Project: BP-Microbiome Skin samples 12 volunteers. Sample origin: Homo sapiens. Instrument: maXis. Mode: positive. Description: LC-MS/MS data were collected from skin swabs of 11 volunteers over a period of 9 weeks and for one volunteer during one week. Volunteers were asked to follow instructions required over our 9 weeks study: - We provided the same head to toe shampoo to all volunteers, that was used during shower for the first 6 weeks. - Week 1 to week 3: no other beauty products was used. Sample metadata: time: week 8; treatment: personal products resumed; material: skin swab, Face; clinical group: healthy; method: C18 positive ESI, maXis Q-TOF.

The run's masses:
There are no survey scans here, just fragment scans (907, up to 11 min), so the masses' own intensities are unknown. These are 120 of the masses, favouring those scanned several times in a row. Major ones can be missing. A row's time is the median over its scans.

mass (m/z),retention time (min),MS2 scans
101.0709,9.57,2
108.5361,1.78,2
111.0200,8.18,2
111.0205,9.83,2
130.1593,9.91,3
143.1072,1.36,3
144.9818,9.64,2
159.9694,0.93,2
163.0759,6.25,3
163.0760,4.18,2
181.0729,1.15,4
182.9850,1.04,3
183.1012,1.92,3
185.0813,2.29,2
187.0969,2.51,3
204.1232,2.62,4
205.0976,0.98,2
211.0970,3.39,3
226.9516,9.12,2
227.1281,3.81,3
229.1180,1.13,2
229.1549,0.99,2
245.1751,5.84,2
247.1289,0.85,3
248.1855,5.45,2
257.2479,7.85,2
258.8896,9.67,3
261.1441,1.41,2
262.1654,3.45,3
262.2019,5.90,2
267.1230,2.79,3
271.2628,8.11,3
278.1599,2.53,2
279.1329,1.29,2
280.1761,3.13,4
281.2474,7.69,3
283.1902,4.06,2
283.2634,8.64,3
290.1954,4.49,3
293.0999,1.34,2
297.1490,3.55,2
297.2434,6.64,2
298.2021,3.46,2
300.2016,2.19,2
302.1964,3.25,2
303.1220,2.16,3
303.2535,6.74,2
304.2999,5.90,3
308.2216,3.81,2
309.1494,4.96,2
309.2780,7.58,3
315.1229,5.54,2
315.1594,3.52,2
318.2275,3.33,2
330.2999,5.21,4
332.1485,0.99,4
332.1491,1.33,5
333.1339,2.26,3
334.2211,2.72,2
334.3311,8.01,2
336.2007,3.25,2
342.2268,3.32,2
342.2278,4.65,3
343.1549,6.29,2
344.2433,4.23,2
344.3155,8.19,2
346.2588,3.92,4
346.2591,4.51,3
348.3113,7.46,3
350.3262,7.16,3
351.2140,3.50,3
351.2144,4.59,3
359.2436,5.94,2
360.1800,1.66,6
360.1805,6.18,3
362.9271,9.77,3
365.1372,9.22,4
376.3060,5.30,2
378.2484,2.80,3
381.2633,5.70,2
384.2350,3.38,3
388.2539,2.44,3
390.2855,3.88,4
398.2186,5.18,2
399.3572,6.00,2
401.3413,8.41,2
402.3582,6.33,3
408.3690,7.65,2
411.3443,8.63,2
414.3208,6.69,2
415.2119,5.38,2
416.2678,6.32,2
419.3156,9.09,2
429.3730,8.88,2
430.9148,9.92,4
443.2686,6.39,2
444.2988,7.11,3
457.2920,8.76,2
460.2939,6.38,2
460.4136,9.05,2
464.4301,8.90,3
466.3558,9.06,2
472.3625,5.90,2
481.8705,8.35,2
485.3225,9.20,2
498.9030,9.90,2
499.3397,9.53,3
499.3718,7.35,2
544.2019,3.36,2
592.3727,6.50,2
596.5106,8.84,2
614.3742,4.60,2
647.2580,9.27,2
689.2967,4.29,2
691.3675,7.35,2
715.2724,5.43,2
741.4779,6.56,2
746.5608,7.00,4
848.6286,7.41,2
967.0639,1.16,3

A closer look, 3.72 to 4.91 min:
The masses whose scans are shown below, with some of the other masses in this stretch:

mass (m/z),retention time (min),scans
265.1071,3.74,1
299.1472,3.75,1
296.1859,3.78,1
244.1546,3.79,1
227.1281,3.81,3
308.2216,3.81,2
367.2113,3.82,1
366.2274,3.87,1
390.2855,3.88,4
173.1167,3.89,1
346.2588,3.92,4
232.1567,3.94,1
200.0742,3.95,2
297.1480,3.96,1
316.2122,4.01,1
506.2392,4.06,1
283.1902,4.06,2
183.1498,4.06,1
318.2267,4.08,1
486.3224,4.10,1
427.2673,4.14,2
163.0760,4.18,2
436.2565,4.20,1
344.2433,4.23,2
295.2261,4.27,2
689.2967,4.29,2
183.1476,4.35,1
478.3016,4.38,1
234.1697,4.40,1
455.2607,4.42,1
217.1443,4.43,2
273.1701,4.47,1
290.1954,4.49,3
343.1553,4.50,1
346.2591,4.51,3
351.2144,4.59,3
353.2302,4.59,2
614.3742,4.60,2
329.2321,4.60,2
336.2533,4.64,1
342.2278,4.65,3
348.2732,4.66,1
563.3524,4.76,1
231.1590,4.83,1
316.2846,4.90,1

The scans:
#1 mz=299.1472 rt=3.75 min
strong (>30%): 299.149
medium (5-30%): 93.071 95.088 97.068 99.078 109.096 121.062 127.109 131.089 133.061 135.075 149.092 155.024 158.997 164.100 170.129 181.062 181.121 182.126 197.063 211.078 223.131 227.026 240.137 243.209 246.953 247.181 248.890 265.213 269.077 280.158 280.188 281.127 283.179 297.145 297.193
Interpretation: Small ions: 93.071 C7H9+.

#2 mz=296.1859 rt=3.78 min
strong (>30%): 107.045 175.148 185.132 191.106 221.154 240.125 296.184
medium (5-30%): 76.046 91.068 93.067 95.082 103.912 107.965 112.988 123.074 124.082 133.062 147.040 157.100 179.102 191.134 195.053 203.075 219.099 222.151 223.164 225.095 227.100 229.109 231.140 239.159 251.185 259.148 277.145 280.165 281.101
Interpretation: Best ion formula, uncertain: C16H26NO4+. Some main peaks are unassigned, so the spectrum may be mixed.

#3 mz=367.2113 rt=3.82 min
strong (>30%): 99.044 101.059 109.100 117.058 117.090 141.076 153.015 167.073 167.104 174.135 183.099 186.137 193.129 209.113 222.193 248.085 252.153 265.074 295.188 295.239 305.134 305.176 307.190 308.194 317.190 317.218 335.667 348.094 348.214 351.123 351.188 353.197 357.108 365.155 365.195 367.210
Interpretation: Best ion formula, uncertain: C20H31O6+. Some main peaks are unassigned, so the spectrum may be mixed.

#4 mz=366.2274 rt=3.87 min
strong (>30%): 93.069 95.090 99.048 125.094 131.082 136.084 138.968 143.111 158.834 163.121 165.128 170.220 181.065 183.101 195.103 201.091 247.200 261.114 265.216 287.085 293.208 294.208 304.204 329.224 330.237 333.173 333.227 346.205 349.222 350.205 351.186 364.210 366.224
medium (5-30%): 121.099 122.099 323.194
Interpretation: Best ion formula, uncertain: C20H32NO5+. This spectrum alone may not be enough to confirm it.

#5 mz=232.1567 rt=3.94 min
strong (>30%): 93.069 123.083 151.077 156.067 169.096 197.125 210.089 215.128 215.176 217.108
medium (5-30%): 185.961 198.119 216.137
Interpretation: Best ion formula, uncertain: C11H22NO4+. A better scan would help confirm this. Some main peaks are unassigned, so the spectrum may be mixed.

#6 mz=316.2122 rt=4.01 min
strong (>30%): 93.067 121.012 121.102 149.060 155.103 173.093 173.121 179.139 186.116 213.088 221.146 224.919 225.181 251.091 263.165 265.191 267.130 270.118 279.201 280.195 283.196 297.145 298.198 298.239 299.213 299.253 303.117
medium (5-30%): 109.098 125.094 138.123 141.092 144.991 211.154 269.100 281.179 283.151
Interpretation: Best ion formula, uncertain: C16H30NO5+. Some main peaks are unassigned, so the spectrum may be mixed.

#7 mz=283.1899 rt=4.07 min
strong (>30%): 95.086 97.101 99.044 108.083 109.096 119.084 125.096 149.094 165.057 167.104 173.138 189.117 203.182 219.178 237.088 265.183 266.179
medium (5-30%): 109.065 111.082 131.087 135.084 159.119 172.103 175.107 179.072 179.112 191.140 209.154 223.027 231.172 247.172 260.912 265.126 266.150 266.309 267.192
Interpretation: Best ion formula, uncertain: C16H27O4+. Some main peaks are unassigned, so the spectrum may be mixed.

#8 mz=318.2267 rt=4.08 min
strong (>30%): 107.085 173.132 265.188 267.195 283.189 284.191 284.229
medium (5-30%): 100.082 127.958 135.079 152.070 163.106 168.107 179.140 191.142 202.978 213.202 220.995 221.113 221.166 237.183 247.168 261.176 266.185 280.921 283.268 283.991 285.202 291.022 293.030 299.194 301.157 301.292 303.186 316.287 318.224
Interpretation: Mass differences fit H2O + NH3 to 283.189.

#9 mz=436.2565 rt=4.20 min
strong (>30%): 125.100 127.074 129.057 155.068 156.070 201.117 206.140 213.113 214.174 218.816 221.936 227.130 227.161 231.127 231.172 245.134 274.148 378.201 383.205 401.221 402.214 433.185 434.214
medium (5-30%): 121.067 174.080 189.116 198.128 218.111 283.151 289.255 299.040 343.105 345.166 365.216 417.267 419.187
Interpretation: Composition C20H38NO9+; not identified further. A better scan would help confirm this. Some main peaks are unassigned, so the spectrum may be mixed.

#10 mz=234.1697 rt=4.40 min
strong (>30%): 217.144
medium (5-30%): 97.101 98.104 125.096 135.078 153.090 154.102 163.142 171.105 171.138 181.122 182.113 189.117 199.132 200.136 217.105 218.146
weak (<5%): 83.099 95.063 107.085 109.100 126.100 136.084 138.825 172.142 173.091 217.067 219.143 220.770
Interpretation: [M+NH4]+ of C11H20O4; best candidate, uncertain: azelaic acid monoethyl ester, CCOC(=O)CCCCCCCC(=O)O. A better scan would help confirm this.
Chance of each structure for C11H20O4 [M+NH4]+: azelaic acid monoethyl ester, CCOC(=O)CCCCCCCC(=O)O, p=0.58; not listed, p=0.42
Assigned peaks: 97.101: C7H13+; 107.085: C8H11+; 109.100: C8H13+; 125.096: C8H13O+; 153.090: C9H13O2+; 171.138: C10H19O2+ (loss of CH5NO2); 181.122: C11H17O2+ (loss of 2 H2O + NH3); 199.132: C11H19O3+ (loss of H2O + NH3); 217.144: C11H21O4+ (loss of NH3)

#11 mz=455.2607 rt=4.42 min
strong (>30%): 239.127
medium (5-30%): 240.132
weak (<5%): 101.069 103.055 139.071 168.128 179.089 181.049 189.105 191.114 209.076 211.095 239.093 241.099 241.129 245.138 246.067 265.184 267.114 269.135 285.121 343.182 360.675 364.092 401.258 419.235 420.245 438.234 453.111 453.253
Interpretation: Appears at about the same time as scan 10, and the two masses fit one molecule, C11H20O4, as [M+NH4]+ there and [2M+Na]+ here. So this ion is probably C22H40NaO8+.
Assigned peaks: 245.138: C12H21O5+

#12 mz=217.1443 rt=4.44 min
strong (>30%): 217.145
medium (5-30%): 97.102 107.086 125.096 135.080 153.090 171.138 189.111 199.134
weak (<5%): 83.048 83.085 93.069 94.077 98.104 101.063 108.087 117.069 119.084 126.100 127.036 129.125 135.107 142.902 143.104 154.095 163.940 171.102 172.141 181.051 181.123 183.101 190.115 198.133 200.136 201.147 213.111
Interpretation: Elutes with scan 10, and the two masses fit one molecule, C11H20O4, as [M+NH4]+ there and [M+H]+ here. So this ion is probably C11H21O4+.
Assigned peaks: 83.048: C5H7O+; 83.085: C6H11+; 93.069: C7H9+; 97.102: C7H13+; 107.086: C8H11+; 117.069: C9H9+; 119.084: C9H11+; 125.096: C8H13O+ (loss of C3H8O3); 135.080: C9H11O+; 153.090: C9H13O2+; 171.102: C9H15O3+ (loss of C2H6O); 171.138: C10H19O2+ (loss of CH2O2); 181.123: C11H17O2+ (loss of 2 H2O); 183.101: C10H15O3+; 189.111: C9H17O4+ (loss of C2H4); 199.134: C11H19O3+ (loss of H2O); 217.145: C11H21O4+ precursor

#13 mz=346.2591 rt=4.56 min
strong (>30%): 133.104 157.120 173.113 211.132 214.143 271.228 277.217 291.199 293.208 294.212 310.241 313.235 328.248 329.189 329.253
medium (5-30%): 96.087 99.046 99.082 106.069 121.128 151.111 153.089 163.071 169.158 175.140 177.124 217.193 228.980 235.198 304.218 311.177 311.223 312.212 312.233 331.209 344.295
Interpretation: Best ion formula, uncertain: C18H36NO5+.

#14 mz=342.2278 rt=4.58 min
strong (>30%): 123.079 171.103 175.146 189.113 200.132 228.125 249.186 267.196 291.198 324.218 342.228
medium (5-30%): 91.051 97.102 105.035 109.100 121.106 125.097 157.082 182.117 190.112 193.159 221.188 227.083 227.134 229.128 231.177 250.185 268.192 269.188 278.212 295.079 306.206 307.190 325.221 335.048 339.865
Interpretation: Likely formula C18H31NO5 ([M+H]+, ion C18H32NO5+).
Assigned peaks: 97.102: C7H13+; 105.035: C7H5O+; 109.100: C8H13+; 123.079: C8H11O+; 125.097: C8H13O+; 171.103: C9H15O3+; 182.117: C10H16NO2+; 189.113: C9H17O4+; 193.159: C13H21O+; 221.188: C15H25O+; 249.186: C16H25O2+ (loss of C2H7NO3); 267.196: C16H27O3+ (loss of C2H5NO2); 268.192: C15H26NO3+ (loss of C3H6O2); 278.212: C17H28NO2+ (loss of CH2O2 + H2O); 306.206: C18H28NO3+ (loss of 2 H2O); 307.190: C18H27O4+ (loss of H2O + NH3); 324.218: C18H30NO4+ (loss of H2O); 342.228: C18H32NO5+ precursor

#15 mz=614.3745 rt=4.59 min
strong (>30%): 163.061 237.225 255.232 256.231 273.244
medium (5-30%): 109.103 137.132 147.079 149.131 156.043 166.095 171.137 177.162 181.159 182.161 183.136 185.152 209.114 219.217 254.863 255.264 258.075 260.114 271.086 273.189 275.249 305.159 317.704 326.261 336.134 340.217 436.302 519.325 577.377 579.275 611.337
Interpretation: Small ions: 137.132 C10H17+, 109.103 C8H13+.

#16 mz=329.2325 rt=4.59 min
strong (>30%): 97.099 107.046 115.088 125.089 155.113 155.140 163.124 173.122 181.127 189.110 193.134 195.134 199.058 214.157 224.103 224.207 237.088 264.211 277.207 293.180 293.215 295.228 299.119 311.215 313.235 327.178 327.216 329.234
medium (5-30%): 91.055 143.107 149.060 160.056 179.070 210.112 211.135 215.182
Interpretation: Best ion formula, uncertain: C18H33O5+. A better scan would help confirm this. Some main peaks are unassigned, so the spectrum may be mixed.

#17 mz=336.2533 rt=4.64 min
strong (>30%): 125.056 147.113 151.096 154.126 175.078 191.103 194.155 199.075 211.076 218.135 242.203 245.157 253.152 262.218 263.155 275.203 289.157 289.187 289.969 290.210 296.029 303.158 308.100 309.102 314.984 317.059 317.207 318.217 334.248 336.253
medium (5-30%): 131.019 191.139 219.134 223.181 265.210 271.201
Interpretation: Best ion formula, uncertain: C20H34NO3+. Some main peaks are unassigned, so the spectrum may be mixed.

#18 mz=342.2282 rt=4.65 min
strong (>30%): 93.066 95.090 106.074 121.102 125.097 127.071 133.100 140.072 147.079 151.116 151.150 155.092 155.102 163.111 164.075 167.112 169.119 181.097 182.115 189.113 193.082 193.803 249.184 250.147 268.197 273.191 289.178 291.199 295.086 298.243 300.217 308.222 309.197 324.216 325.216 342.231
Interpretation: Best ion formula, uncertain: C18H32NO5+. Some main peaks are unassigned, so the spectrum may be mixed.

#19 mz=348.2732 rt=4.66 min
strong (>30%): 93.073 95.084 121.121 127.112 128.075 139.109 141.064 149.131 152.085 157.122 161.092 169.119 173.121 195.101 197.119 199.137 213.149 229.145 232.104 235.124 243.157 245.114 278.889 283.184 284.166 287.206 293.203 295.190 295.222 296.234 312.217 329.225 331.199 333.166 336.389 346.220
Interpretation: Best ion formula, uncertain: C18H38NO5+. This ion alone may not settle the call. Some main peaks are unassigned, so the spectrum may be mixed.

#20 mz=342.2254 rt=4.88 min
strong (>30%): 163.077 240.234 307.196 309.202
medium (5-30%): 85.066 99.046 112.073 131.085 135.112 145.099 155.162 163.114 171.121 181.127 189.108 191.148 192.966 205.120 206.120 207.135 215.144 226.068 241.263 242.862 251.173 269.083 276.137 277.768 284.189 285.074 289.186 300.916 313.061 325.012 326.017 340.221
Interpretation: Small ions: 135.112 C5H15N2O2+, 85.066 C5H9O+.

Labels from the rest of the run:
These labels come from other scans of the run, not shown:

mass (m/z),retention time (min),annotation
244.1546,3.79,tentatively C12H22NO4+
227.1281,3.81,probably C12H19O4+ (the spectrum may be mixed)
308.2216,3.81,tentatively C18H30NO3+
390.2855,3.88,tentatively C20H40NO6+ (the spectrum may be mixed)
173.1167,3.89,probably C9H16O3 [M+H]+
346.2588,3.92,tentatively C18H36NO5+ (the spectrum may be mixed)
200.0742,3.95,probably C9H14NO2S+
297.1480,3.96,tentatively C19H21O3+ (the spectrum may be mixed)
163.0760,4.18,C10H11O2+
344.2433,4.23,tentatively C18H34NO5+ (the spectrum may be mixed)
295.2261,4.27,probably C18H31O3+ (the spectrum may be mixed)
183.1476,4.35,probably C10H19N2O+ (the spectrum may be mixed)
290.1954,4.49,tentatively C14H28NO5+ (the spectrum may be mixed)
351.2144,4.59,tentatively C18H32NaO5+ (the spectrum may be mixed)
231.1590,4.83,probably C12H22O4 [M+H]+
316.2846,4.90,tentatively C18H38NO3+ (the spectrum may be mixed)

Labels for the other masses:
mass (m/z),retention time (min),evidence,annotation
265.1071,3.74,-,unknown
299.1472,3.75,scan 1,unknown
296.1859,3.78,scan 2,tentatively C16H26NO4+ (the spectrum may be mixed)
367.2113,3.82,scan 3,tentatively C20H31O6+ (the spectrum may be mixed)
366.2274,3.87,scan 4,tentatively C20H32NO5+
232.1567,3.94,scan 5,tentatively C11H22NO4+ (the spectrum may be mixed)
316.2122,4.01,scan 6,tentatively C16H30NO5+ (the spectrum may be mixed)
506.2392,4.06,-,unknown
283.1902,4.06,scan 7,tentatively C16H27O4+ (the spectrum may be mixed)
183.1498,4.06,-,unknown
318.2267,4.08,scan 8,unknown
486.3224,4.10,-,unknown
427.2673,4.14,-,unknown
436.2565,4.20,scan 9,probably C20H38NO9+ (the spectrum may be mixed)
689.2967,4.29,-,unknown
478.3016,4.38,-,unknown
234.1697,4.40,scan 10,"tentatively azelaic acid monoethyl ester, C11H20O4 [M+NH4]+"
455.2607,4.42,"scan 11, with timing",probably [2M+Na]+ of the molecule that gives 234.1697 (tentatively azelaic acid monoethyl ester)
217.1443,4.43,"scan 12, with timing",probably [M+H]+ of the molecule that gives 234.1697 (tentatively azelaic acid monoethyl ester)
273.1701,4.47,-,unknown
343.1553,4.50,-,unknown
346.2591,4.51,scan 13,tentatively C18H36NO5+
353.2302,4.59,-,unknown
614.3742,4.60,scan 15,unknown
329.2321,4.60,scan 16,tentatively C18H33O5+ (the spectrum may be mixed)
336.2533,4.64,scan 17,tentatively C20H34NO3+ (the spectrum may be mixed)
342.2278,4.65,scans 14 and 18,probably C18H31NO5 [M+H]+
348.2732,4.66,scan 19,tentatively C18H38NO5+ (the spectrum may be mixed)
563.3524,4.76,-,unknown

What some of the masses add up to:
- At 4.40 min, 3 masses probably come from one molecule, tentatively azelaic acid monoethyl ester (C11H20O4): 234.1697 [M+NH4]+, 217.1443 [M+H]+ and 455.2607 [2M+Na]+.